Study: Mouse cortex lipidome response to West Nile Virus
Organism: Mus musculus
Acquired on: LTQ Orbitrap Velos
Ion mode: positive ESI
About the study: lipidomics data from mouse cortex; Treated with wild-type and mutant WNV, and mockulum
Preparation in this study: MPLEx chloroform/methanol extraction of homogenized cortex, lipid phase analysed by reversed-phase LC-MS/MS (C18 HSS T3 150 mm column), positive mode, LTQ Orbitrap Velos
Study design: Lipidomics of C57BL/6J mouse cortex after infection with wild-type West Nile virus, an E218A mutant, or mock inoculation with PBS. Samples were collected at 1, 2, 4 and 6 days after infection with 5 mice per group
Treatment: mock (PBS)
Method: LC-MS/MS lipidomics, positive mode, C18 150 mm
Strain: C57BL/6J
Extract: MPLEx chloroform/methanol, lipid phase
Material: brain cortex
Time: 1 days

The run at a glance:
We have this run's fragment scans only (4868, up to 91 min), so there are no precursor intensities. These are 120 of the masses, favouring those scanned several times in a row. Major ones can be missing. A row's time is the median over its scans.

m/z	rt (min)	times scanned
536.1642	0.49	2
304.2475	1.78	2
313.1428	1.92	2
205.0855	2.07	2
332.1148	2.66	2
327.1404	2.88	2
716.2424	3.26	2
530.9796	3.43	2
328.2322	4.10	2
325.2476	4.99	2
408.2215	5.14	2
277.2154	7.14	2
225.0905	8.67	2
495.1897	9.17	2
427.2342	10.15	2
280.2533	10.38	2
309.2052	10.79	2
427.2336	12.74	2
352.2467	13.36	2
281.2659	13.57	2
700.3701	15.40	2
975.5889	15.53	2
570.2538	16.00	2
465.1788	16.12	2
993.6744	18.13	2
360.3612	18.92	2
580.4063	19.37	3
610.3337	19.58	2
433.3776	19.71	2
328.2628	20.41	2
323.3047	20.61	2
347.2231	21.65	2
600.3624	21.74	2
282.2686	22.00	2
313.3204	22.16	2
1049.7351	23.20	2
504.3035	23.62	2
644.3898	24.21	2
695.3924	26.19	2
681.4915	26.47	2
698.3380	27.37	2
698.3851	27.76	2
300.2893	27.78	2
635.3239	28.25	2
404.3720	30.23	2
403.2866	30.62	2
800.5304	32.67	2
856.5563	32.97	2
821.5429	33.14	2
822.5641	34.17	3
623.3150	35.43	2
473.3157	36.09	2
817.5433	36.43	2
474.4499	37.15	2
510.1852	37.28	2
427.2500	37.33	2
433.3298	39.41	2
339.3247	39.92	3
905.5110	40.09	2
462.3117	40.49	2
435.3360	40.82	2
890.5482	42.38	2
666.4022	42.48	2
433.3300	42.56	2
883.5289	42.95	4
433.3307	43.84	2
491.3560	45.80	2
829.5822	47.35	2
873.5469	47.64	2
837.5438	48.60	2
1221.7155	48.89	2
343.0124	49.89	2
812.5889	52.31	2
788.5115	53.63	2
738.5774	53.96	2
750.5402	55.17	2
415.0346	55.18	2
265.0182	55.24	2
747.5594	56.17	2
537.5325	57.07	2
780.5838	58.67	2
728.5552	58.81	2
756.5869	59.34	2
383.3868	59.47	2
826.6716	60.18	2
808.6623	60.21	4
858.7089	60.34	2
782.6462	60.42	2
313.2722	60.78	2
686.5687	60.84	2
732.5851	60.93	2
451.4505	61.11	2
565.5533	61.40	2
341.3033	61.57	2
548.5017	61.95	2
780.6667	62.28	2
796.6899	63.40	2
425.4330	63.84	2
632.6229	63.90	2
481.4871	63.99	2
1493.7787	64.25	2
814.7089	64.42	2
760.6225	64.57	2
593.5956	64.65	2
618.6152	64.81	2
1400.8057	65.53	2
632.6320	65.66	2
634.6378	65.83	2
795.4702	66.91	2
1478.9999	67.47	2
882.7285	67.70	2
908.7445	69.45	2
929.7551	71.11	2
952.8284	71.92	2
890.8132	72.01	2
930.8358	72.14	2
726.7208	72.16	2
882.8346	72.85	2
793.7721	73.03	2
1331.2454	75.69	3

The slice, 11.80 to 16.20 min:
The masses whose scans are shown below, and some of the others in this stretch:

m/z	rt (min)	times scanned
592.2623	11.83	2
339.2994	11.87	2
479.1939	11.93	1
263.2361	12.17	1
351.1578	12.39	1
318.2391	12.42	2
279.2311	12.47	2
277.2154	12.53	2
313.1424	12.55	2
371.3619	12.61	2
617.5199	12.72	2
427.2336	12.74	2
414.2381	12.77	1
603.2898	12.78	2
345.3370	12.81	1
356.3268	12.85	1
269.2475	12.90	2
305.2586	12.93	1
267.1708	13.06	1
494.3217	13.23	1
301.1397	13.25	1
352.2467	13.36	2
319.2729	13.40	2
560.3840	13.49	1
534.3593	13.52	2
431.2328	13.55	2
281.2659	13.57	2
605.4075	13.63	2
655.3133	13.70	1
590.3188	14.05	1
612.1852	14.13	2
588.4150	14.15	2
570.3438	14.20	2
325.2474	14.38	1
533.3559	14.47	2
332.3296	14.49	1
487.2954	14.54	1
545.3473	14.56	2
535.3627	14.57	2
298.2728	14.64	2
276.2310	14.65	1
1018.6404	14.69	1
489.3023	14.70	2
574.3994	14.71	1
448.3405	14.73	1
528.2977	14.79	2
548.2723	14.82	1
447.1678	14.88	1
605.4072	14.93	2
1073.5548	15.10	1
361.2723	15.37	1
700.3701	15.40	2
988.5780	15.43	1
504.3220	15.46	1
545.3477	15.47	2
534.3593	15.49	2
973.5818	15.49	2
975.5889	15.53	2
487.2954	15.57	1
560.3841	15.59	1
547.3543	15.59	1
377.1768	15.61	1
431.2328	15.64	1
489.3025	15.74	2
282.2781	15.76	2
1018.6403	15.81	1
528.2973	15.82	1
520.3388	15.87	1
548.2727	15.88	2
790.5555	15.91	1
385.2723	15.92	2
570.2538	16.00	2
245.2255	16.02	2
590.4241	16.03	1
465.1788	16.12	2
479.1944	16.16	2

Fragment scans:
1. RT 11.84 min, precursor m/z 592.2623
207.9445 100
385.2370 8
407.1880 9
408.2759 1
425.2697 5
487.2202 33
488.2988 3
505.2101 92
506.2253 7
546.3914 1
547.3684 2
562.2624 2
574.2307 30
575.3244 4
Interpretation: Composition C28H44NNaO9P+; not identified further. A better scan would help confirm this.

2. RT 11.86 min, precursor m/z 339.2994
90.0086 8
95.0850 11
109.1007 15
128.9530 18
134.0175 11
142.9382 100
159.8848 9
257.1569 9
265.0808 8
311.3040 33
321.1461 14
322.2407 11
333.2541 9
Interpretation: Ion formula probably C20H39N2O2+. A better scan would help confirm this.

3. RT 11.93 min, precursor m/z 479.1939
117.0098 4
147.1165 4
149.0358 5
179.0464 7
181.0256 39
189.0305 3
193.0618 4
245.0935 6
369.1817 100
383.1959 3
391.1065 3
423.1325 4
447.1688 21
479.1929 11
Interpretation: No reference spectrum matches. Formula candidates: C21H37O8P2+ 0.22. Precursor loses CH4O to 447.1688.

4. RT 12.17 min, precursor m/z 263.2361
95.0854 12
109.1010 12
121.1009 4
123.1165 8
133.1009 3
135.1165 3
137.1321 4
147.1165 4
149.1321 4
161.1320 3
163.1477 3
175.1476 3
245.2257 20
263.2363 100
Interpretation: Composition C18H31O+; not identified further. (p = 1.00).
Peaks: 95.0854 = C7H11+ (loss of C11H20O) | 109.1010 = C8H13+ (loss of C10H18O) | 121.1009 = C9H13+ (loss of C9H18O) | 123.1165 = C9H15+ (loss of C9H16O) | 133.1009 = C10H13+ (loss of C8H18O) | 135.1165 = C10H15+ (loss of C8H16O) | 137.1321 = C10H17+ (loss of C8H14O) | 147.1165 = C11H15+ (loss of C7H16O) | 149.1321 = C11H17+ (loss of C7H14O) | 161.1320 = C12H17+ (loss of C6H14O) | 163.1477 = C12H19+ (loss of C6H12O) | 175.1476 = C13H19+ (loss of C5H12O) | 245.2257 = C18H29+ (loss of H2O) | 263.2363 = C18H31O+ precursor

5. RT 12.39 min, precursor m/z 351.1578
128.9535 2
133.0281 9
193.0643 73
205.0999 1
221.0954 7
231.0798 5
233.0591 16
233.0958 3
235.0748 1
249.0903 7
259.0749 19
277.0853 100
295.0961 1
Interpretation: The ion is best explained as C22H23O4+.
Peaks: 133.0281 = C8H5O2+ | 193.0643 = C14H9O+ (loss of C8H14O3) | 221.0954 = C16H13O+ (loss of C6H10O3) | 231.0798 = C17H11O+ (loss of C5H12O3) | 233.0591 = C16H9O2+ (loss of C6H14O2) | 249.0903 = C17H13O2+ (loss of C5H10O2) | 277.0853 = C18H13O3+ (loss of C4H10O)

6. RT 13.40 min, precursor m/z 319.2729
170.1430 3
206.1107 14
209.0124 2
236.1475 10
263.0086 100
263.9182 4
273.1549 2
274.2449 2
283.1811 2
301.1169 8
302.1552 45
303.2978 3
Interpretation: Ion formula probably C20H35N2O+. This ion alone may not settle the call.

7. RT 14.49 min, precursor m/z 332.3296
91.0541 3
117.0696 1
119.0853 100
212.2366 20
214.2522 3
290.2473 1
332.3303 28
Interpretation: Composition C23H42N+; not identified further. (p = 1.00).
Peaks: 119.0853 = C9H11+ | 212.2366 = C14H30N+ (loss of C9H12) | 332.3303 = C23H42N+ precursor

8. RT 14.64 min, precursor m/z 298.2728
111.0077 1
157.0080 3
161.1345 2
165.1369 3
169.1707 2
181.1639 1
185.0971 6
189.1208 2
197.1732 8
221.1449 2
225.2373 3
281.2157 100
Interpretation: Composition C18H36NO2+; not identified further. Some main peaks are unassigned, so the spectrum may be mixed.

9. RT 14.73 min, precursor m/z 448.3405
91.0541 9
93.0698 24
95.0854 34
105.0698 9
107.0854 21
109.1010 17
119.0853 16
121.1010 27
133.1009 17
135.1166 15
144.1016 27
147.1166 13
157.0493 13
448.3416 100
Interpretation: Composition C27H46NO4+; not identified further. (p = 1.00).
Peaks: 91.0541 = C7H7+ | 93.0698 = C7H9+ | 95.0854 = C7H11+ | 105.0698 = C8H9+ | 107.0854 = C8H11+ | 109.1010 = C8H13+ | 119.0853 = C9H11+ | 121.1010 = C9H13+ | 133.1009 = C10H13+ | 135.1166 = C10H15+ | 144.1016 = C7H14NO2+ | 147.1166 = C11H15+ | 157.0493 = C7H9O4+ | 448.3416 = C27H46NO4+ precursor

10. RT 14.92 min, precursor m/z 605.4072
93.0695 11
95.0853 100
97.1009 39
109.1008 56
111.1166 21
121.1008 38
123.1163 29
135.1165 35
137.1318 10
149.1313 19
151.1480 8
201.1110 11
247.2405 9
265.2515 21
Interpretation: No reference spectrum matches. Formula candidates: C32H61O8S+ 0.12. Small ions: 151.1480 C11H19+, 137.1318 C10H17+, 135.1165 C10H15+, 123.1163 C9H15+, 121.1008 C9H13+, 111.1166 C8H15+, 109.1008 C8H13+, 97.1009 C7H13+, 95.0853 C7H11+, 93.0695 C7H9+.

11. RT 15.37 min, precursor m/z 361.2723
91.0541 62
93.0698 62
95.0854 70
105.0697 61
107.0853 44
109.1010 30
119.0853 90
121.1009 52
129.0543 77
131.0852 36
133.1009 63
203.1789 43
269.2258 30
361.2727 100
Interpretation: Composition C23H37O3+; not identified further. (p = 1.00).
Peaks: 91.0541 = C7H7+ | 93.0698 = C7H9+ | 95.0854 = C7H11+ | 105.0697 = C8H9+ | 107.0853 = C8H11+ | 109.1010 = C8H13+ | 119.0853 = C9H11+ | 121.1009 = C9H13+ | 129.0543 = C6H9O3+ | 131.0852 = C10H11+ | 133.1009 = C10H13+ | 203.1789 = C15H23+ (loss of C8H14O3) | 269.2258 = C20H29+ (loss of C3H8O3) | 361.2727 = C23H37O3+ precursor

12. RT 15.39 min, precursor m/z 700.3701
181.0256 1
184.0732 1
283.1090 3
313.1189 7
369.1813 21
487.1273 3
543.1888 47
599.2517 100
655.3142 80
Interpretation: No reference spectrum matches. Formula candidates: C29H59NNaO16+ 0.14. Precursor loses C2H7N to 655.3142.

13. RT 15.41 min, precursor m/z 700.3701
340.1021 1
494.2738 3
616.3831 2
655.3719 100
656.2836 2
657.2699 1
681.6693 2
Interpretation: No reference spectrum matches. Formula candidates: C35H58NO11S+ 0.33.

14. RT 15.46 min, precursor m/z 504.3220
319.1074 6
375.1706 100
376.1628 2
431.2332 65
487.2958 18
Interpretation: Ion formula probably C29H47NO4P+. (p = 0.59).
Peaks: 319.1074 = C17H20O4P+ (loss of C12H27N) | 375.1706 = C21H28O4P+ (loss of C8H19N) | 431.2332 = C25H36O4P+ (loss of C4H11N) | 487.2958 = C29H44O4P+ (loss of NH3)
Ranked candidates for C29H43O4P [M+NH4]+: CC(C)(C)c1cc2c(c(C(C)(C)C)c1)OP(=O)(O)Oc1c(cc(C(C)(C)C)cc1C(C)(C)C)C2 0.47 | something else 0.53

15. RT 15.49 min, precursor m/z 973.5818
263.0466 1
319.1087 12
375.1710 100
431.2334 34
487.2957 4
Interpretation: Ion formula probably C58H87O8P2+. (p = 0.83).
Peaks: 319.1087 = C17H20O4P+

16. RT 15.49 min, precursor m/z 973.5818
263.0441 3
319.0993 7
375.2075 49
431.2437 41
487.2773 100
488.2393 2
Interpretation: Ion formula probably C58H87O8P2+. A better scan would help confirm this. (p = 0.82).
Peaks: 375.2075 = C22H32O3P+

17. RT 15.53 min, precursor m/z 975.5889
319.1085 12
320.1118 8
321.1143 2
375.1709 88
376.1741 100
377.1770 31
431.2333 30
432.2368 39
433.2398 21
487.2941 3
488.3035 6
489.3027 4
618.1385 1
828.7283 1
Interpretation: Ion formula probably C58H87O8P2+. What was isolated is the M+2 isotope of that ion.

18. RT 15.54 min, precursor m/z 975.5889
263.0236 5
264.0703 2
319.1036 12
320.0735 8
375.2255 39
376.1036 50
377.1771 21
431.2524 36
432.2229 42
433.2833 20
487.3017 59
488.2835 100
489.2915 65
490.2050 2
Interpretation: Ion formula probably C58H87O8P2+. What was isolated is the M+2 isotope of that ion. (p = 0.77)

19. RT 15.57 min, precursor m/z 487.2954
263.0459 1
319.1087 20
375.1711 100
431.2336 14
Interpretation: Tentatively CC(C)(C)c1cc2c(c(C(C)(C)C)c1)OP(=O)(O)Oc1c(cc(C(C)(C)C)cc1C(C)(C)C)C2 (C29H43O4P, [M+H]+). (p = 0.54). Likely class: Organic phosphoric acids and derivatives.
Peaks: 319.1087 = C17H20O4P+ (loss of C12H24) | 375.1711 = C21H28O4P+ (loss of C8H16) | 431.2336 = C25H36O4P+ (loss of C4H8)
Ranked candidates for C29H43O4P [M+H]+: CC(C)(C)c1cc2c(c(C(C)(C)C)c1)OP(=O)(O)Oc1c(cc(C(C)(C)C)cc1C(C)(C)C)C2 0.54 | CC(C)(C)c1ccc2c(C(C)(C)C)c1Cc1c(C(C)(C)C)ccc(c1C(C)(C)C)OP(=O)(O)O2 0.04 | COP1(=O)Oc2c(cc(C(C)(C)C)cc2C(C)(C)C)-c2cc(C(C)(C)C)cc(C(C)(C)C)c2O1 0.04 | CC(C)(C)c1cc2c(c(C(C)(C)C)c1)Cc1c(cc(C(C)(C)C)cc1C(C)(C)C)OP(=O)(O)O2 0.04 | something else 0.34

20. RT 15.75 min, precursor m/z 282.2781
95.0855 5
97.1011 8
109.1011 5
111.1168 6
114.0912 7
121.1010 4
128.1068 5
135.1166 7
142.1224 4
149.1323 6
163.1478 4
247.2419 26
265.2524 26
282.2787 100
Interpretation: A weak lead: FA 18:1 amide, C18H35NO, [M+H]+. (p = 0.53).
Peaks: 95.0855 = C7H11+ (loss of C11H25NO) | 97.1011 = C7H13+ (loss of C11H23NO) | 109.1011 = C8H13+ (loss of C10H23NO) | 111.1168 = C8H15+ (loss of C10H21NO) | 114.0912 = C6H12NO+ (loss of C12H24) | 121.1010 = C9H13+ | 128.1068 = C7H14NO+ (loss of C11H22) | 135.1166 = C10H15+ | 142.1224 = C8H16NO+ (loss of C10H20) | 149.1323 = C11H17+ | 247.2419 = C18H31+ (loss of H2O + NH3) | 265.2524 = C18H33O+ (loss of NH3) | 282.2787 = C18H36NO+ precursor

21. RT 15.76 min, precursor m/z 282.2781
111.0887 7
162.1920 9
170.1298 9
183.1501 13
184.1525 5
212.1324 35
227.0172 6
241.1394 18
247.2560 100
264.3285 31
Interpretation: Ion formula probably C18H36NO+. Some main peaks are unassigned, so the spectrum may be mixed.

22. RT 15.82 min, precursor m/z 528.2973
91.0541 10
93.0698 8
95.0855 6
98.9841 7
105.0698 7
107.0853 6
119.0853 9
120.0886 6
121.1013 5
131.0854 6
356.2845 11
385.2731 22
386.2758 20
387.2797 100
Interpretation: Ion formula probably C27H45NO7P+. What was isolated is the M+2 isotope of that ion. (p = 0.73)

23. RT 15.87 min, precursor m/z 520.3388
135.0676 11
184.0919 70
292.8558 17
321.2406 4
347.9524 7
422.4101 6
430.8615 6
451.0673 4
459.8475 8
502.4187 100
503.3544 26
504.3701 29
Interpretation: Ion formula probably C26H51NO7P+. A better scan would help confirm this. Some main peaks are unassigned, so the spectrum may be mixed.

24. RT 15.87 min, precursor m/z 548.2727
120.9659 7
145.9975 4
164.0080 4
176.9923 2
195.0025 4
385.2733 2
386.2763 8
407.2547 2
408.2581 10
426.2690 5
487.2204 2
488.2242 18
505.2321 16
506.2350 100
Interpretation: Composition C27H44NNaO7P+; not identified further. Some main peaks are unassigned, so the spectrum may be mixed.

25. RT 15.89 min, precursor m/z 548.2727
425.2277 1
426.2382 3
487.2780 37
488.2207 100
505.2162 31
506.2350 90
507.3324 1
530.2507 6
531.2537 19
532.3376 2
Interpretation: Composition C27H44NNaO7P+; not identified further. A better scan would help confirm this.

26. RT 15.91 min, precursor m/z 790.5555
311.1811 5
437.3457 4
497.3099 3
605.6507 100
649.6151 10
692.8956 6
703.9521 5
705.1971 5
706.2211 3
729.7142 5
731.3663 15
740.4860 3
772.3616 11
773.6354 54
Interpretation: Ion formula probably C42H81NO10P+. Some main peaks are unassigned, so the spectrum may be mixed.

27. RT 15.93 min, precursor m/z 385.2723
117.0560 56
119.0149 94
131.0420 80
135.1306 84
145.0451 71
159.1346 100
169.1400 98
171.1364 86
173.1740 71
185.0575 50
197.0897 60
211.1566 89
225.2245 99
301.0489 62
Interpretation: Composition C25H37O3+; not identified further. A better scan would help confirm this. Some main peaks are unassigned, so the spectrum may be mixed.

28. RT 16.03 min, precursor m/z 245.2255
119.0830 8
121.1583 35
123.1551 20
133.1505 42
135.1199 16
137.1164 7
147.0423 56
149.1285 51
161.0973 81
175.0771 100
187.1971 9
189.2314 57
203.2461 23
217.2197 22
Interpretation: Composition C18H29+; not identified further. A better scan would help confirm this. Some main peaks are unassigned, so the spectrum may be mixed.

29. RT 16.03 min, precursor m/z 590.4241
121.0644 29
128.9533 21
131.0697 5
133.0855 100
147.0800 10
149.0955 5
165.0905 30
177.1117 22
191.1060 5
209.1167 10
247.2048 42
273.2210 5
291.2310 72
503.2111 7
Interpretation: [M+NH4]+ of C31H56O9; a weak lead is CCCCCCCCCc1ccc(OCCOCCOCCOCCOCCOCCOCCOCCO)cc1 or something close to it. (p = 0.52).
Peaks: 121.0644 = C8H9O+ | 131.0697 = C6H11O3+ | 147.0800 = C10H11O+ | 149.0955 = C10H13O+ | 165.0905 = C10H13O2+ | 191.1060 = C12H15O2+ | 209.1167 = C12H17O3+ | 247.2048 = C17H27O+ | 273.2210 = C19H29O+ | 291.2310 = C19H31O2+
Ranked candidates for C31H56O9 [M+NH4]+: CCCCCCCCCc1ccc(OCCOCCOCCOCCOCCOCCOCCOCCO)cc1 0.40 | CCCCCCC(C)(C)c1ccc(OCCOCCOCCOCCOCCOCCOCCOCCO)cc1 0.08 | CCCCC(CCCC)c1ccc(OCCOCCOCCOCCOCCOCCOCCOCCO)cc1 0.04 | CCC(C)CCC(CC)c1ccc(OCCOCCOCCOCCOCCOCCOCCOCCO)cc1 0.04 | something else 0.44

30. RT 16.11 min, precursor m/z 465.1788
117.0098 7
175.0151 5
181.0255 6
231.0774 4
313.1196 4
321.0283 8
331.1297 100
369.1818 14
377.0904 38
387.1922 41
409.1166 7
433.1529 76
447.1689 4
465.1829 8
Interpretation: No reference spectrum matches. Formula candidates: C20H35O8P2+ 0.54. The first would be C20H34O8P2 as [M+H]+. Under C20H35O8P2+: fragments: 433.1529 C19H31O7P2+, 409.1166 C16H27O8P2+, 377.0904 C15H23O7P2+, 369.1818 C19H30O5P+, 321.0283 C11H15O7P2+, 313.1196 C15H22O5P+, 181.0255 C5H10O5P+, 175.0151 C6H8O4P+. Precursor loses CH4O to 433.1529.

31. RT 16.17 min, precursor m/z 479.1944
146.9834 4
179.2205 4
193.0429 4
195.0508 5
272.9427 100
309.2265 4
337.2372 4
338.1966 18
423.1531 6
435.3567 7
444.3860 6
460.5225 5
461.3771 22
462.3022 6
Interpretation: Ion formula probably C21H37O8P2+. A better scan would help confirm this. Some main peaks are unassigned, so the spectrum may be mixed.

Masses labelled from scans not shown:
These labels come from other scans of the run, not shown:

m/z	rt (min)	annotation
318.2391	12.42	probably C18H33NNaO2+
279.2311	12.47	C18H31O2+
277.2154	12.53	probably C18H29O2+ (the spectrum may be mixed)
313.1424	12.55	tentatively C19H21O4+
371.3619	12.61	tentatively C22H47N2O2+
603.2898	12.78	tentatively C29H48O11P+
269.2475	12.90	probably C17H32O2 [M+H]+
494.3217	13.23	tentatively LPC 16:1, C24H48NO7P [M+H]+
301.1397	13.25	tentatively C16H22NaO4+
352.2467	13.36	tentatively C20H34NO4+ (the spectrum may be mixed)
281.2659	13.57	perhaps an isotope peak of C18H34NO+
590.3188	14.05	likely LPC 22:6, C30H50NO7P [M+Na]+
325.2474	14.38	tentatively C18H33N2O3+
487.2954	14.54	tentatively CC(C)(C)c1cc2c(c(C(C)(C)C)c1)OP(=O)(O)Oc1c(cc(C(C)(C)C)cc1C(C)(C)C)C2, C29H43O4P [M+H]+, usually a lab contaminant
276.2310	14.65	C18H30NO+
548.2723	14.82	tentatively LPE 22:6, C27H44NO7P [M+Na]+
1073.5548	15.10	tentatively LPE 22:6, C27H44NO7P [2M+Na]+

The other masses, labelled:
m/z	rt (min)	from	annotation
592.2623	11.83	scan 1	probably C28H44NNaO9P+
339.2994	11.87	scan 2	tentatively C20H39N2O2+
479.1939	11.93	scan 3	no label
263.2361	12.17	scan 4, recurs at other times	C18H31O+ (perhaps background, or a peak's tail)
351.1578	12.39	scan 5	C22H23O4+
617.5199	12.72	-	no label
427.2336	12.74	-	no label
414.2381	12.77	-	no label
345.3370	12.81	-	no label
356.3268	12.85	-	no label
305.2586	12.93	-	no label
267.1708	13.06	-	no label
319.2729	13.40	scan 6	tentatively C20H35N2O+
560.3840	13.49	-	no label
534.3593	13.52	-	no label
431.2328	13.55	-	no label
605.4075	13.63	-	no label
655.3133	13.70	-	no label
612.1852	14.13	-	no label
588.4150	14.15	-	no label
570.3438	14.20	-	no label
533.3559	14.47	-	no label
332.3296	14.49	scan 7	C23H42N+
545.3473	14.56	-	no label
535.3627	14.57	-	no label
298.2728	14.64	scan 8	probably C18H36NO2+ (the spectrum may be mixed)
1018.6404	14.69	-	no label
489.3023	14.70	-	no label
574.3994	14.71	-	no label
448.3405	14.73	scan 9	C27H46NO4+
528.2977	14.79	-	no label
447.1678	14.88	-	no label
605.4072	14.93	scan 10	no label
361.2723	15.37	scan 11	C23H37O3+
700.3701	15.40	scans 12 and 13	no label
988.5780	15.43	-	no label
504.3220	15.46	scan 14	tentatively C29H47NO4P+
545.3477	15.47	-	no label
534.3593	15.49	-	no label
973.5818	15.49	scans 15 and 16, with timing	probably [2M+H]+ of the molecule that gives 487.2954 (C29H43O4P), usually a lab contaminant
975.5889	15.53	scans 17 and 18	perhaps an isotope peak of C58H87O8P2+
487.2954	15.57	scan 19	tentatively CC(C)(C)c1cc2c(c(C(C)(C)C)c1)OP(=O)(O)Oc1c(cc(C(C)(C)C)cc1C(C)(C)C)C2, C29H43O4P [M+H]+, usually a lab contaminant
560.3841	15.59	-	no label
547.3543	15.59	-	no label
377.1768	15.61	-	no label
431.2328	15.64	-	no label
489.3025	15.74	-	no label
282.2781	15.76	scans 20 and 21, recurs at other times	tentatively FA 18:1 amide, C18H35NO [M+H]+, usually a lab contaminant (perhaps background, or a peak's tail)
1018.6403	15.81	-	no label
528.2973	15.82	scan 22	perhaps an isotope peak of C27H45NO7P+
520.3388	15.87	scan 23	tentatively C26H51NO7P+ (the spectrum may be mixed)
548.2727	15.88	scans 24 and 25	probably C27H44NNaO7P+ (the spectrum may be mixed)
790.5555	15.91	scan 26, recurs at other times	tentatively C42H81NO10P+ (the spectrum may be mixed) (perhaps background, or a peak's tail)
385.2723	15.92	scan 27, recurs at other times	probably C25H37O3+ (the spectrum may be mixed) (perhaps background, or a peak's tail)
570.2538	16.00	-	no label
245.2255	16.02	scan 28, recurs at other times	probably C18H29+ (the spectrum may be mixed) (perhaps background, or a peak's tail)
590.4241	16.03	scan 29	tentatively CCCCCCCCCc1ccc(OCCOCCOCCOCCOCCOCCOCCOCCO)cc1 or an isomer, C31H56O9 [M+NH4]+, usually a lab contaminant
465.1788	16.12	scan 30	no label
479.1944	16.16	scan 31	tentatively C21H37O8P2+ (the spectrum may be mixed)

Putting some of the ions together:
- At 15.57 min, 2 masses probably come from one molecule, tentatively CC(C)(C)c1cc2c(c(C(C)(C)C)c1)OP(=O)(O)Oc1c(cc(C(C)(C)C)cc1C(C)(C)C)C2 (C29H43O4P), usually a lab contaminant: 487.2954 [M+H]+ and 973.5818 [2M+H]+.